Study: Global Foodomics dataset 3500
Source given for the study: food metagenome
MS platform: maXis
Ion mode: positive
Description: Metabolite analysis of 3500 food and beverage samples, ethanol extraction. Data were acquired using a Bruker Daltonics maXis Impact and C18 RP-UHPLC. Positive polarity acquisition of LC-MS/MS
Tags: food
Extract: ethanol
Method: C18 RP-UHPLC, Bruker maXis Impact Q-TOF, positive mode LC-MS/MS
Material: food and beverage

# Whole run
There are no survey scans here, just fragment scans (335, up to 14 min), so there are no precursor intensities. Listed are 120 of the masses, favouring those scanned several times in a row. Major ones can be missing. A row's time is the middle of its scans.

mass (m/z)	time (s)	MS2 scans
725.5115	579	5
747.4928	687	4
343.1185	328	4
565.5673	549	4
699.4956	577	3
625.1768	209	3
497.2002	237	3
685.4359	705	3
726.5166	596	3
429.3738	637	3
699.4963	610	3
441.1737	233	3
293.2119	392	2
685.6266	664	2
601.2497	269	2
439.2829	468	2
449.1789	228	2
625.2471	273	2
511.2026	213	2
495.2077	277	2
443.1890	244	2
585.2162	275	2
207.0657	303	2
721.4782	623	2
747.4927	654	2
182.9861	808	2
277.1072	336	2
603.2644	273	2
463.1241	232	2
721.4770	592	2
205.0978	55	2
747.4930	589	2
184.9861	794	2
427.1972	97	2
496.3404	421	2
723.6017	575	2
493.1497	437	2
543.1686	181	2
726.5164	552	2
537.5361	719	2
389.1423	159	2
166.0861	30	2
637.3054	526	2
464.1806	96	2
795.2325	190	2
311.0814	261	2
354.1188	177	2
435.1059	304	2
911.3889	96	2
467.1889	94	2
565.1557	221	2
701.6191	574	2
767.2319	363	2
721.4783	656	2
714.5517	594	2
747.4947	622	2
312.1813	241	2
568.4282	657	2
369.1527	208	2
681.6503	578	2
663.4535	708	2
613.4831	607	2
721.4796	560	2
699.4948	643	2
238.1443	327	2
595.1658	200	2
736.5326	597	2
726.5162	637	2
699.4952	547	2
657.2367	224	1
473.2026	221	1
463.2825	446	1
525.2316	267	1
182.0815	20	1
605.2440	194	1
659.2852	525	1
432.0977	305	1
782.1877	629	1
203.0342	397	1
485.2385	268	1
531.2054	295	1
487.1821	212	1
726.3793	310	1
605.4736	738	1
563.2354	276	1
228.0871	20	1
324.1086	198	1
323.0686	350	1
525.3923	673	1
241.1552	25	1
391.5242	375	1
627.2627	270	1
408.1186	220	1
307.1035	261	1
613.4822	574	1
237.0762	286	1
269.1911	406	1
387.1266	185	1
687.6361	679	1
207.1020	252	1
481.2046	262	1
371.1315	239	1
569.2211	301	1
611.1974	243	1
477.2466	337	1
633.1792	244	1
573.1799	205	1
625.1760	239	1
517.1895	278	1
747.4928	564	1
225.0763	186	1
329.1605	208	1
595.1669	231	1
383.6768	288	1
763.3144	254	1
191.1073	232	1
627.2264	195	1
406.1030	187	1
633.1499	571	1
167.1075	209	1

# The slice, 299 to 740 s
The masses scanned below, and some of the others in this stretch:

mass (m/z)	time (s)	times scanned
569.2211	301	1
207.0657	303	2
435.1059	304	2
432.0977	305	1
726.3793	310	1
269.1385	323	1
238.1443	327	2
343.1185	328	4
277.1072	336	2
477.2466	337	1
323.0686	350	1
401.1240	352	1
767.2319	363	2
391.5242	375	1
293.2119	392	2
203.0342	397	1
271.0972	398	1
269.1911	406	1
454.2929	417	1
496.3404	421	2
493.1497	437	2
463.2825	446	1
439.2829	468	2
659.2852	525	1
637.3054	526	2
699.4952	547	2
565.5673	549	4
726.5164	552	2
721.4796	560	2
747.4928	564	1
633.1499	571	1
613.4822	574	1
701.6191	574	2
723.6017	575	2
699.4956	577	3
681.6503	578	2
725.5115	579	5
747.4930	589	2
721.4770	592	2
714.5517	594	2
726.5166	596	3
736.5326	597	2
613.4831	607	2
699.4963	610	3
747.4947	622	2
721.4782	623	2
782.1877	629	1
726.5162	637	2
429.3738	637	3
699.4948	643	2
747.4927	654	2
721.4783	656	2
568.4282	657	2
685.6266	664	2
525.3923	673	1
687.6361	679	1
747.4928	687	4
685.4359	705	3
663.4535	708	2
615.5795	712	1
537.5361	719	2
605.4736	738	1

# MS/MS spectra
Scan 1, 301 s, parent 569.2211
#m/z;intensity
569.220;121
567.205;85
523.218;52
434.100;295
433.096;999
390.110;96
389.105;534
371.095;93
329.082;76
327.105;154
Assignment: Likely formula C25H38O13 ([M+Na]+, ion C25H38NaO13+).
Annotated peaks: 371.095: C14H20NaO10+ loss of C11H18O3; 433.096: C15H22NaO13+ loss of C10H16; 523.218: C24H36NaO11+ loss of CH2O2; 569.220: C25H38NaO13+ (precursor)

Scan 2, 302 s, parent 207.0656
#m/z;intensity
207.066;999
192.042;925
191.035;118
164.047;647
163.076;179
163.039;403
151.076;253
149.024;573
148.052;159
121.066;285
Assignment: Level 2: Citropten | C11H10O4 | [M+H]+ | COc1cc(OC)c2ccc(=O)oc2c1.
Annotated peaks: 121.066: C8H9O+ loss of C3H2O3; 148.052: C9H8O2+•; 149.024: C8H5O3+ loss of C3H6O; 151.076: C9H11O2+ loss of C2O2; 163.039: C9H7O3+ loss of C2H4O; 163.076: C10H11O2+ loss of CO2; 164.047: C9H8O3+•; 191.035: C10H7O4+ loss of CH4; 192.042: C10H8O4+•; 207.066: C11H11O4+ (precursor)

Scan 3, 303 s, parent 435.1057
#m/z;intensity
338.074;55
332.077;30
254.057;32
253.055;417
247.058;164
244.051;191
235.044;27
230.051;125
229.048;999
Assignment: Comes out with scan 2, and the two masses fit one molecule, C11H10O4, as [M+H]+ there and [2M+Na]+ here. That would make the ion C22H20NaO8+.
Annotated peaks: 229.048: C11H10NaO4+; 244.051: C15H9NaO2+•; 247.058: C11H12NaO5+ loss of C11H8O3

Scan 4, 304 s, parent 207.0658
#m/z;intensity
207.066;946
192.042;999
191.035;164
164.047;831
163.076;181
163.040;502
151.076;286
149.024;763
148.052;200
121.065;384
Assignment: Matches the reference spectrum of Citropten. Formula C11H10O4, ion [M+H]+, structure COc1cc(OC)c2ccc(=O)oc2c1.
Annotated peaks: 121.065: C8H9O+ loss of C3H2O3; 148.052: C9H8O2+•; 149.024: C8H5O3+ loss of C3H6O; 151.076: C9H11O2+ loss of C2O2; 163.040: C9H7O3+ loss of C2H4O; 163.076: C10H11O2+ loss of CO2; 164.047: C9H8O3+•; 191.035: C10H7O4+ loss of CH4; 192.042: C10H8O4+•; 207.066: C11H11O4+ (precursor)

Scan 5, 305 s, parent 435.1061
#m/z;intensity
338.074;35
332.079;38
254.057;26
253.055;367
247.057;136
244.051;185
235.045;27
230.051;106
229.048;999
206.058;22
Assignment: Elutes with scan 2, and together they fit one molecule, C11H10O4, as [M+H]+ there and [2M+Na]+ here. So this ion is probably C22H20NaO8+.
Annotated peaks: 229.048: C11H10NaO4+; 244.051: C15H9NaO2+•

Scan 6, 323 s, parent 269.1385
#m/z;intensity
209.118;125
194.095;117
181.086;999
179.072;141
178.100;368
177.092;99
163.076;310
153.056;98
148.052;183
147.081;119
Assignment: [M+H]+ of C14H20O5; best candidate, uncertain: 3-(3,4,5-trimethoxyphenyl)propyl acetate, COc1cc(CCCOC(C)=O)cc(OC)c1OC.
Structure candidates for C14H20O5 [M+H]+, most likely first: 3-(3,4,5-trimethoxyphenyl)propyl acetate, COc1cc(CCCOC(C)=O)cc(OC)c1OC (60%); CCC(OC(C)=O)c1cc(OC)c(OC)c(OC)c1 (3%); not listed (37%)
Annotated peaks: 147.081: C10H11O+ loss of C4H10O4; 148.052: C9H8O2+•; 153.056: C8H9O3+ loss of C6H12O2; 163.076: C10H11O2+ loss of C4H10O3; 177.092: C11H13O2+ loss of C3H8O3; 178.100: C11H14O2+•; 179.072: C10H11O3+ loss of C4H10O2; 181.086: C10H13O3+ loss of C4H8O2; 194.095: C11H14O3+•; 209.118: C12H17O3+ loss of C2H4O2

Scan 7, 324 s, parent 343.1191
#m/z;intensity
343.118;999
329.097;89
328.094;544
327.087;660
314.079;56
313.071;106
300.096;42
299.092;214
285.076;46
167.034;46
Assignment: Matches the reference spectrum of 5,7,3',4'-Tetramethoxyflavone. Formula C19H18O6, ion [M+H]+, structure COc1cc(OC)c2c(=O)cc(-c3ccc(OC)c(OC)c3)oc2c1. (Phenylpropanoids and polyketides > Flavonoids).
Annotated peaks: 167.034: C8H7O4+ loss of C11H12O2; 299.092: C17H15O5+ loss of C2H4O; 313.071: C17H13O6+ loss of C2H6; 327.087: C18H15O6+ loss of CH4; 343.118: C19H19O6+ (precursor)

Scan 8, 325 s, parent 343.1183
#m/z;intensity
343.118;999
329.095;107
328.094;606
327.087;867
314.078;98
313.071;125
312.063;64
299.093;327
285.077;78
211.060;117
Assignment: Likely formula C19H18O6 ([M+H]+, ion C19H19O6+). Class: Flavonoids.
Structure candidates for C19H18O6 [M+H]+, most likely first: COc1cc(OC)c2c(=O)cc(-c3ccc(OC)c(OC)c3)oc2c1 (8%); 5,7,2',6'-tetramethoxyflavone, COc1cc(OC)c2c(=O)cc(-c3c(OC)cccc3OC)oc2c1 (3%); not listed (89%)
Annotated peaks: 211.060: C10H11O5+ loss of C9H8O; 285.077: C16H13O5+ loss of C3H6O; 299.093: C17H15O5+ loss of C2H4O; 313.071: C17H13O6+ loss of C2H6; 327.087: C18H15O6+ loss of CH4; 328.094: C18H16O6+•; 343.118: C19H19O6+ (precursor)

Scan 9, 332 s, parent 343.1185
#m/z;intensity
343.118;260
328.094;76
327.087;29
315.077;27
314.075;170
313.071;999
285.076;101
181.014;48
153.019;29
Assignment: 6-Demethoxytangeretin, C19H18O6, [M+H]+, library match (level 2). SMILES COc1ccc(-c2cc(=O)c3c(OC)cc(OC)c(OC)c3o2)cc1.
Annotated peaks: 153.019: C7H5O4+ loss of C12H14O2; 181.014: C8H5O5+ loss of C11H14O; 285.076: C16H13O5+ loss of C3H6O; 313.071: C17H13O6+ loss of C2H6; 327.087: C18H15O6+ loss of CH4; 343.118: C19H19O6+ (precursor)

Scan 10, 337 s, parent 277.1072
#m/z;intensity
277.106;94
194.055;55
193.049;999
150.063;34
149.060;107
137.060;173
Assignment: Likely formula C15H16O5 ([M+H]+, ion C15H17O5+). Class: Coumarins and derivatives.
Structure candidates for C15H16O5 [M+H]+, most likely first: 7-(2-hydroxy-3-methylbut-3-enoxy)-6-methoxychromen-2-one, C=C(C)C(O)COc1cc2oc(=O)ccc2cc1OC (7%); 7-[(3,3-dimethyloxiran-2-yl)methoxy]-6-methoxychromen-2-one, COc1cc2ccc(=O)oc2cc1OCC1OC1(C)C (4%); not listed (89%)
Annotated peaks: 137.060: C8H9O2+ loss of C7H8O3; 149.060: C9H9O2+ loss of C6H8O3; 193.049: C10H9O4+ loss of C5H8O; 277.106: C15H17O5+ (precursor)

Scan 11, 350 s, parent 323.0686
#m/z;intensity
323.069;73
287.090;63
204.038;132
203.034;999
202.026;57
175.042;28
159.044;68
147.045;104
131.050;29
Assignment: [M+H]+ of C16H15ClO5; best candidate, uncertain: CC(C)(Cl)C(O)COc1c2ccoc2cc2oc(=O)ccc12. Class: Coumarins and derivatives.
Structure candidates for C16H15ClO5 [M+H]+, most likely first: CC(C)(Cl)C(O)COc1c2ccoc2cc2oc(=O)ccc12 (56%); CC(C)(Cl)C(O)COc1coc2cc3oc(=O)ccc3cc12 (in silico) (3%); not listed (41%)
Annotated peaks: 147.045: C9H7O2+ loss of C7H9ClO3; 203.034: C11H7O4+ loss of C5H9ClO; 323.069: C16H16ClO5+ (precursor)

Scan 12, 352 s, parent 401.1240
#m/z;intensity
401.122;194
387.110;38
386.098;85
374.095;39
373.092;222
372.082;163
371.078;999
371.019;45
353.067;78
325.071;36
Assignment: Likely formula C21H20O8 ([M+H]+, ion C21H21O8+). Class: Flavonoids.
Annotated peaks: 353.067: C19H13O7+; 371.078: C19H15O8+ loss of C2H6; 373.092: C19H17O8+ loss of C2H4; 401.122: C21H21O8+ (precursor)

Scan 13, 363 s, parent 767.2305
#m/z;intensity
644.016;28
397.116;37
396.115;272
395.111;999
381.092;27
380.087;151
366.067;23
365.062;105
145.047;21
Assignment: The ion is C40H40NaO14+. Class: Flavonoids.
Annotated peaks: 380.087: C19H17NaO7+•; 395.111: C20H20NaO7+

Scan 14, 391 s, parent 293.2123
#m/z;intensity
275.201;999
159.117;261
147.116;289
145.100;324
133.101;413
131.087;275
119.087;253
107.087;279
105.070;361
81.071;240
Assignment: Likely formula C18H28O3 ([M+H]+, ion C18H29O3+).
Structure candidates for C18H28O3 [M+H]+, most likely first: 10-OPDA, CCC=CCC1C=CC(=O)C1CCCCCCCC(=O)O (8%); 8-[3-oxo-2-[(E)-pent-2-enyl]cyclopenten-1-yl]octanoic acid, CCC=CCC1=C(CCCCCCCC(=O)O)CCC1=O (8%); not listed (84%)
Annotated peaks: 81.071: C6H9+; 105.070: C8H9+ loss of C10H20O3; 107.087: C8H11+ loss of C10H18O3; 131.087: C10H11+ loss of C8H18O3; 133.101: C10H13+ loss of C8H16O3; 159.117: C12H15+ loss of C6H14O3; 275.201: C18H27O2+ loss of H2O

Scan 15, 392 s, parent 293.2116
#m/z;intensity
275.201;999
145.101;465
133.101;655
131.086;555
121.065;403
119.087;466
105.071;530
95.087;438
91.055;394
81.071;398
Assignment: Likely formula C18H28O3 ([M+H]+, ion C18H29O3+).
Structure candidates for C18H28O3 [M+H]+, most likely first: 10-OPDA, CCC=CCC1C=CC(=O)C1CCCCCCCC(=O)O (8%); 8-[3-oxo-2-[(E)-pent-2-enyl]cyclopenten-1-yl]octanoic acid, CCC=CCC1=C(CCCCCCCC(=O)O)CCC1=O (8%); not listed (84%)
Annotated peaks: 91.055: C7H7+; 95.087: C7H11+ loss of C11H18O3; 105.071: C8H9+ loss of C10H20O3; 121.065: C8H9O+ loss of C10H20O2; 131.086: C10H11+ loss of C8H18O3; 133.101: C10H13+ loss of C8H16O3; 145.101: C11H13+ loss of C7H16O3; 275.201: C18H27O2+ loss of H2O

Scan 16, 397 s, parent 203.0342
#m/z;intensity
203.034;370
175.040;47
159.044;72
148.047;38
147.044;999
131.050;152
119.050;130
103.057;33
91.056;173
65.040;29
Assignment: The ion is C11H7O4+. Class: Coumarins and derivatives.
Annotated peaks: 119.050: C8H7O+ loss of C3O3; 131.050: C9H7O+ loss of C2O3; 147.044: C9H7O2+ loss of C2O2; 159.044: C10H7O2+ loss of CO2; 175.040: C10H7O3+ loss of CO; 203.034: C11H7O4+ (precursor)

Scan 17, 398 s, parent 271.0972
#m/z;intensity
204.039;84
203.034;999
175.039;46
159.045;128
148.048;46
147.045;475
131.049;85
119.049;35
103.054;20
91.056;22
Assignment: [M+H]+ of C16H14O4; best candidate, uncertain: Imperatorin, CC(C)=CCOc1c2occc2cc2ccc(=O)oc12. Class: Coumarins and derivatives.
Structure candidates for C16H14O4 [M+H]+, most likely first: Imperatorin, CC(C)=CCOc1c2occc2cc2ccc(=O)oc12 (61%); isoimperatorin, CC(C)=CCOc1c2ccoc2cc2oc(=O)ccc12 (9%); 9-(2-methylbut-3-en-2-yloxy)furo[3,2-g]chromen-7-one, C=CC(C)(C)Oc1c2occc2cc2ccc(=O)oc12 (9%); not listed (21%)
Annotated peaks: 131.049: C9H7O+ loss of C7H8O3; 147.045: C9H7O2+ loss of C7H8O2; 159.045: C10H7O2+ loss of C6H8O2; 175.039: C10H7O3+ loss of C6H8O; 203.034: C11H7O4+ loss of C5H8

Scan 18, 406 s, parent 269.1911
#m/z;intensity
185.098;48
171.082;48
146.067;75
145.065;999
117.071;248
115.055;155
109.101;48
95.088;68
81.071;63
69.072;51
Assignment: Likely formula C19H24O ([M+H]+, ion C19H25O+).
Annotated peaks: 109.101: C8H13+ loss of C11H12O; 115.055: C9H7+ loss of C10H18O; 117.071: C9H9+ loss of C10H16O; 145.065: C10H9O+ loss of C9H16; 171.082: C12H11O+ loss of C7H14

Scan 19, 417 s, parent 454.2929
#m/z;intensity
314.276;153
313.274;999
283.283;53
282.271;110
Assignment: The ion is C21H45NO7P+. Class: Glycerophospholipids.
Annotated peaks: 313.274: C19H37O3+ loss of C2H8NO4P

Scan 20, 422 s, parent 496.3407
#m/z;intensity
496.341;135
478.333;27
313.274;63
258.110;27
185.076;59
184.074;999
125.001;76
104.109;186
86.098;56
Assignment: LPC 16:0, C24H50NO7P, [M+H]+ (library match). Branching and the place of the chain on the backbone are not determined. (lysophosphatidylcholine).
Annotated peaks: 125.001: C2H6O4P+; 184.074: C5H15NO4P+; 313.274: C19H37O3+ loss of C5H14NO4P; 496.341: C24H51NO7P+ (precursor)

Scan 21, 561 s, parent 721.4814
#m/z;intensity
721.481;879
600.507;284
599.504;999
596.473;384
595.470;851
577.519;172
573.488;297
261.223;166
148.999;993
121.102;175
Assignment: Likely formula C39H71O8P ([M+Na]+, ion C39H71NaO8P+).
Annotated peaks: 121.102: C9H13+; 148.999: C2H7NaO4P+; 261.223: C18H29O+; 599.504: C37H68NaO4+ loss of C2H3O4P; 721.481: C39H71NaO8P+ (precursor)

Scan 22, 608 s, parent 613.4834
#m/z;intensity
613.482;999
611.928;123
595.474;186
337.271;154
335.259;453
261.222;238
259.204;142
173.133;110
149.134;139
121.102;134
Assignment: Likely formula C39H64O5 ([M+H]+, ion C39H65O5+). Class: Glycerolipids.
Annotated peaks: 121.102: C9H13+; 149.134: C11H17+; 173.133: C13H17+; 261.222: C18H29O+; 335.259: C21H35O3+; 595.474: C39H63O4+ loss of H2O; 613.482: C39H65O5+ (precursor)

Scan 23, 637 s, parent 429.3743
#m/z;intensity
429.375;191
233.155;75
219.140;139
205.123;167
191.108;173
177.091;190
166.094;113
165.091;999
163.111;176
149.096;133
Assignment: The ion is C29H49O2+. Class: Prenol lipids.
Structure candidates, most likely first: Cc1c(C)c2c(c(C)c1O)C=CC(C)(CCCC(C)CCCC(C)CCCC(C)C)O2 as [M+H]+ (12%); Tocopherylquinone, CC1=C(C)C(=O)C(CCC(C)(O)CCCC(C)CCCC(C)CCCC(C)C)=C(C)C1=O as [M+H-H2O]+ (9%); Cc1c(C)c2c(c(C)c1O)CCC(C)(CCCC(C)CCCC(C)CCCC(C)(C)O)O2 as [M+H-H2O]+ (4%); 13-hydroxy-alpha-tocopherol, Cc1c(C)c2c(c(C)c1O)CCC(C)(CCCC(C)CCCC(C)CCCC(C)CO)O2 as [M+H-H2O]+ (3%); not listed (72%)
Annotated peaks: 149.096: C10H13O+; 163.111: C11H15O+; 165.091: C10H13O2+; 177.091: C11H13O2+; 191.108: C12H15O2+; 205.123: C13H17O2+; 233.155: C15H21O2+ loss of C14H28; 429.375: C29H49O2+ (precursor)

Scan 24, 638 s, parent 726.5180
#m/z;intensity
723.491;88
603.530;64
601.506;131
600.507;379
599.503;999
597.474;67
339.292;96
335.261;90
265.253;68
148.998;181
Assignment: Tentative composition C41H74O8P+. What was isolated is the M+1 isotope of that ion.

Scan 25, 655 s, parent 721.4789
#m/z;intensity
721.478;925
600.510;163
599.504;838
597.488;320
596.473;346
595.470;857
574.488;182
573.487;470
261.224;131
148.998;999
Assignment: Likely formula C39H71O8P ([M+Na]+, ion C39H71NaO8P+). Class: Glycerophospholipids.
Annotated peaks: 148.998: C2H7NaO4P+; 573.487: C35H66NaO4+ loss of C4H5O4P; 597.488: C37H66NaO4+ loss of C2H5O4P; 599.504: C37H68NaO4+ loss of C2H3O4P; 721.478: C39H71NaO8P+ (precursor)

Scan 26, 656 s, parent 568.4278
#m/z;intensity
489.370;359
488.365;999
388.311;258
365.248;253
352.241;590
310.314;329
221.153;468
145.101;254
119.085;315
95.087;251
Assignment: Low-mass fragments fit 119.085 C9H11+. Formula: undetermined. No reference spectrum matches.

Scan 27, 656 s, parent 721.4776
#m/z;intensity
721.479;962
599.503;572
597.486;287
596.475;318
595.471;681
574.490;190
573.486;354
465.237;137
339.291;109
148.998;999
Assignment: Likely formula C39H71O8P ([M+Na]+, ion C39H71NaO8P+). Class: Glycerophospholipids.
Annotated peaks: 148.998: C2H7NaO4P+; 339.291: C21H39O3+; 465.237: C23H39NaO6P+; 573.486: C35H66NaO4+ loss of C4H5O4P; 597.486: C37H66NaO4+ loss of C2H5O4P; 599.503: C37H68NaO4+ loss of C2H3O4P; 721.479: C39H71NaO8P+ (precursor)

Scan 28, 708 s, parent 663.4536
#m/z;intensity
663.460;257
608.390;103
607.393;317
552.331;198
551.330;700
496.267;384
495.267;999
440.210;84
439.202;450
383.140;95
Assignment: [M+H]+ of Tris(2,4-di-tert-butylphenyl)phosphate (C42H63O4P); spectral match. CC(C)(C)c1ccc(OP(=O)(Oc2ccc(C(C)(C)C)cc2C(C)(C)C)Oc2ccc(C(C)(C)C)cc2C(C)(C)C)c(C(C)(C)C)c1.
Annotated peaks: 495.267: C30H40O4P+ loss of C12H24; 551.330: C34H48O4P+ loss of C8H16; 607.393: C38H56O4P+ loss of C4H8; 663.460: C42H64O4P+ (precursor)

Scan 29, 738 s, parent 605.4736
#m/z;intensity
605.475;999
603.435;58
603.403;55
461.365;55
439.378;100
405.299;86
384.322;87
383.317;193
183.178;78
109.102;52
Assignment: Likely formula C35H66O6 ([M+Na]+, ion C35H66NaO6+). A better scan would help confirm this.
Annotated peaks: 109.102: C8H13+; 383.317: C23H43O4+; 405.299: C23H42NaO4+; 605.475: C35H66NaO6+ (precursor)

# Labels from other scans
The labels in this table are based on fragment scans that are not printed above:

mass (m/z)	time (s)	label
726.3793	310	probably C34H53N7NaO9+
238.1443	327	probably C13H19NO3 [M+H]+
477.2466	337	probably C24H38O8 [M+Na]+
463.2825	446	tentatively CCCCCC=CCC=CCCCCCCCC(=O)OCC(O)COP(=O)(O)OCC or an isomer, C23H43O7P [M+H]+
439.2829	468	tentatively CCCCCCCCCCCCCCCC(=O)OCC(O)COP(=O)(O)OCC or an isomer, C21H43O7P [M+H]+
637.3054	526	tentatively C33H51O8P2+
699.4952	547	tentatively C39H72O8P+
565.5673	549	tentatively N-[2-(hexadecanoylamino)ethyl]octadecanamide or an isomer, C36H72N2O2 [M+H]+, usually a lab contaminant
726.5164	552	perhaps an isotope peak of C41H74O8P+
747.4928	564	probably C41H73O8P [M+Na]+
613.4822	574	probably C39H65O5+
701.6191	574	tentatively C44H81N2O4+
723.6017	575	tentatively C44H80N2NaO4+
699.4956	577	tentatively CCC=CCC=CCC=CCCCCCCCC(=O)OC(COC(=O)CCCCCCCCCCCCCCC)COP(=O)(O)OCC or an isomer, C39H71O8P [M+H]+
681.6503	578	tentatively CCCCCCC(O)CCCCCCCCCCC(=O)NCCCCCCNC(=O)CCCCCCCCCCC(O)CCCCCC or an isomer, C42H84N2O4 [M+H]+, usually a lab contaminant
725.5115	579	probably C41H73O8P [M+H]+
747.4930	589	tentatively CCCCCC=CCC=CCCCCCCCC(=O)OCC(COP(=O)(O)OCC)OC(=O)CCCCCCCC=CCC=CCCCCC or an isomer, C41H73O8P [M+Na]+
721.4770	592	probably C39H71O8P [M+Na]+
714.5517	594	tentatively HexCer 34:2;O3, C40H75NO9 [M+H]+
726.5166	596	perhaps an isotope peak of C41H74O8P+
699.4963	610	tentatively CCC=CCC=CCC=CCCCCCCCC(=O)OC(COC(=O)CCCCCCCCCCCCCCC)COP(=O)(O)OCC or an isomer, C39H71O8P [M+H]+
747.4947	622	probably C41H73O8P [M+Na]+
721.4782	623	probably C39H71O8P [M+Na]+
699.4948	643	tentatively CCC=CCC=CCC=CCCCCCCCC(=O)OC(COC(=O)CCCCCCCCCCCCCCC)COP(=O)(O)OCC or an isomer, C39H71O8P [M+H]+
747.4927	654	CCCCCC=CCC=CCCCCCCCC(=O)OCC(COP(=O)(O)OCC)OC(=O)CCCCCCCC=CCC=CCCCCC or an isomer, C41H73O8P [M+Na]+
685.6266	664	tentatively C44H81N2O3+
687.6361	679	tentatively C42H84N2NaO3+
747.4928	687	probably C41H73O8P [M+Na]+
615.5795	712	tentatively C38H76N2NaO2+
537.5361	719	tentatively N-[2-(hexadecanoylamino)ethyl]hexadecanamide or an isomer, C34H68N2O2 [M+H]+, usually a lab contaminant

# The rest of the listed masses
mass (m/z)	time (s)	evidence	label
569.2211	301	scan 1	probably C25H38O13 [M+Na]+
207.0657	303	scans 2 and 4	putatively Citropten, C11H10O4 [M+H]+
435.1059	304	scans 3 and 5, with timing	probably [2M+Na]+ of the molecule that gives 207.0657 (putatively Citropten)
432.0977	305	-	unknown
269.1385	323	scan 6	tentatively 3-(3,4,5-trimethoxyphenyl)propyl acetate, C14H20O5 [M+H]+
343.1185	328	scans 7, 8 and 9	putatively 5,7,3',4'-Tetramethoxyflavone, C19H18O6 [M+H]+
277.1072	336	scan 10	probably C15H16O5 [M+H]+
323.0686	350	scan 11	tentatively CC(C)(Cl)C(O)COc1c2ccoc2cc2oc(=O)ccc12, C16H15ClO5 [M+H]+
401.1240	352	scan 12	probably C21H20O8 [M+H]+
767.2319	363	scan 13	C40H40NaO14+
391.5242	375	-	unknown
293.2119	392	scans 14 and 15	probably C18H28O3 [M+H]+
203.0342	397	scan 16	C11H7O4+
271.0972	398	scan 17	tentatively Imperatorin, C16H14O4 [M+H]+
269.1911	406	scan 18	probably C19H24O [M+H]+
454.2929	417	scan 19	C21H45NO7P+
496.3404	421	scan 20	putatively LPC 16:0, C24H50NO7P [M+H]+
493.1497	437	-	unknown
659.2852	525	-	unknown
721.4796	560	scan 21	probably C39H71O8P [M+Na]+
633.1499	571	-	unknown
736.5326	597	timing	probably [M+Na]+ of the molecule that gives 714.5517 (tentatively HexCer 34:2;O3)
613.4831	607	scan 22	probably C39H64O5 [M+H]+
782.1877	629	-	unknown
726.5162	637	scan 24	perhaps an isotope peak of C41H74O8P+
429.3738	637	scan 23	C29H49O2+
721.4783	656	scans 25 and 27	probably C39H71O8P [M+Na]+
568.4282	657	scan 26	unknown
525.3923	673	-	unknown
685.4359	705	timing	probably [M+Na]+ of the molecule that gives 663.4535 (putatively Tris(2,4-di-tert-butylphenyl)phosphate), usually a lab contaminant
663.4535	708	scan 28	putatively Tris(2,4-di-tert-butylphenyl)phosphate, C42H63O4P [M+H]+, usually a lab contaminant
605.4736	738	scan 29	probably C35H66O6 [M+Na]+

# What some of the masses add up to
- At 303 s, 2 masses probably come from one molecule, putatively Citropten (C11H10O4): 207.0657 [M+H]+ and 435.1059 [2M+Na]+.
- At 594 s, 2 masses probably come from one molecule, tentatively HexCer 34:2;O3 (C40H75NO9): 714.5517 [M+H]+ and 736.5326 [M+Na]+.
- At 708 s, 2 masses probably come from one molecule, putatively Tris(2,4-di-tert-butylphenyl)phosphate (C42H63O4P), usually a lab contaminant: 663.4535 [M+H]+ and 685.4359 [M+Na]+.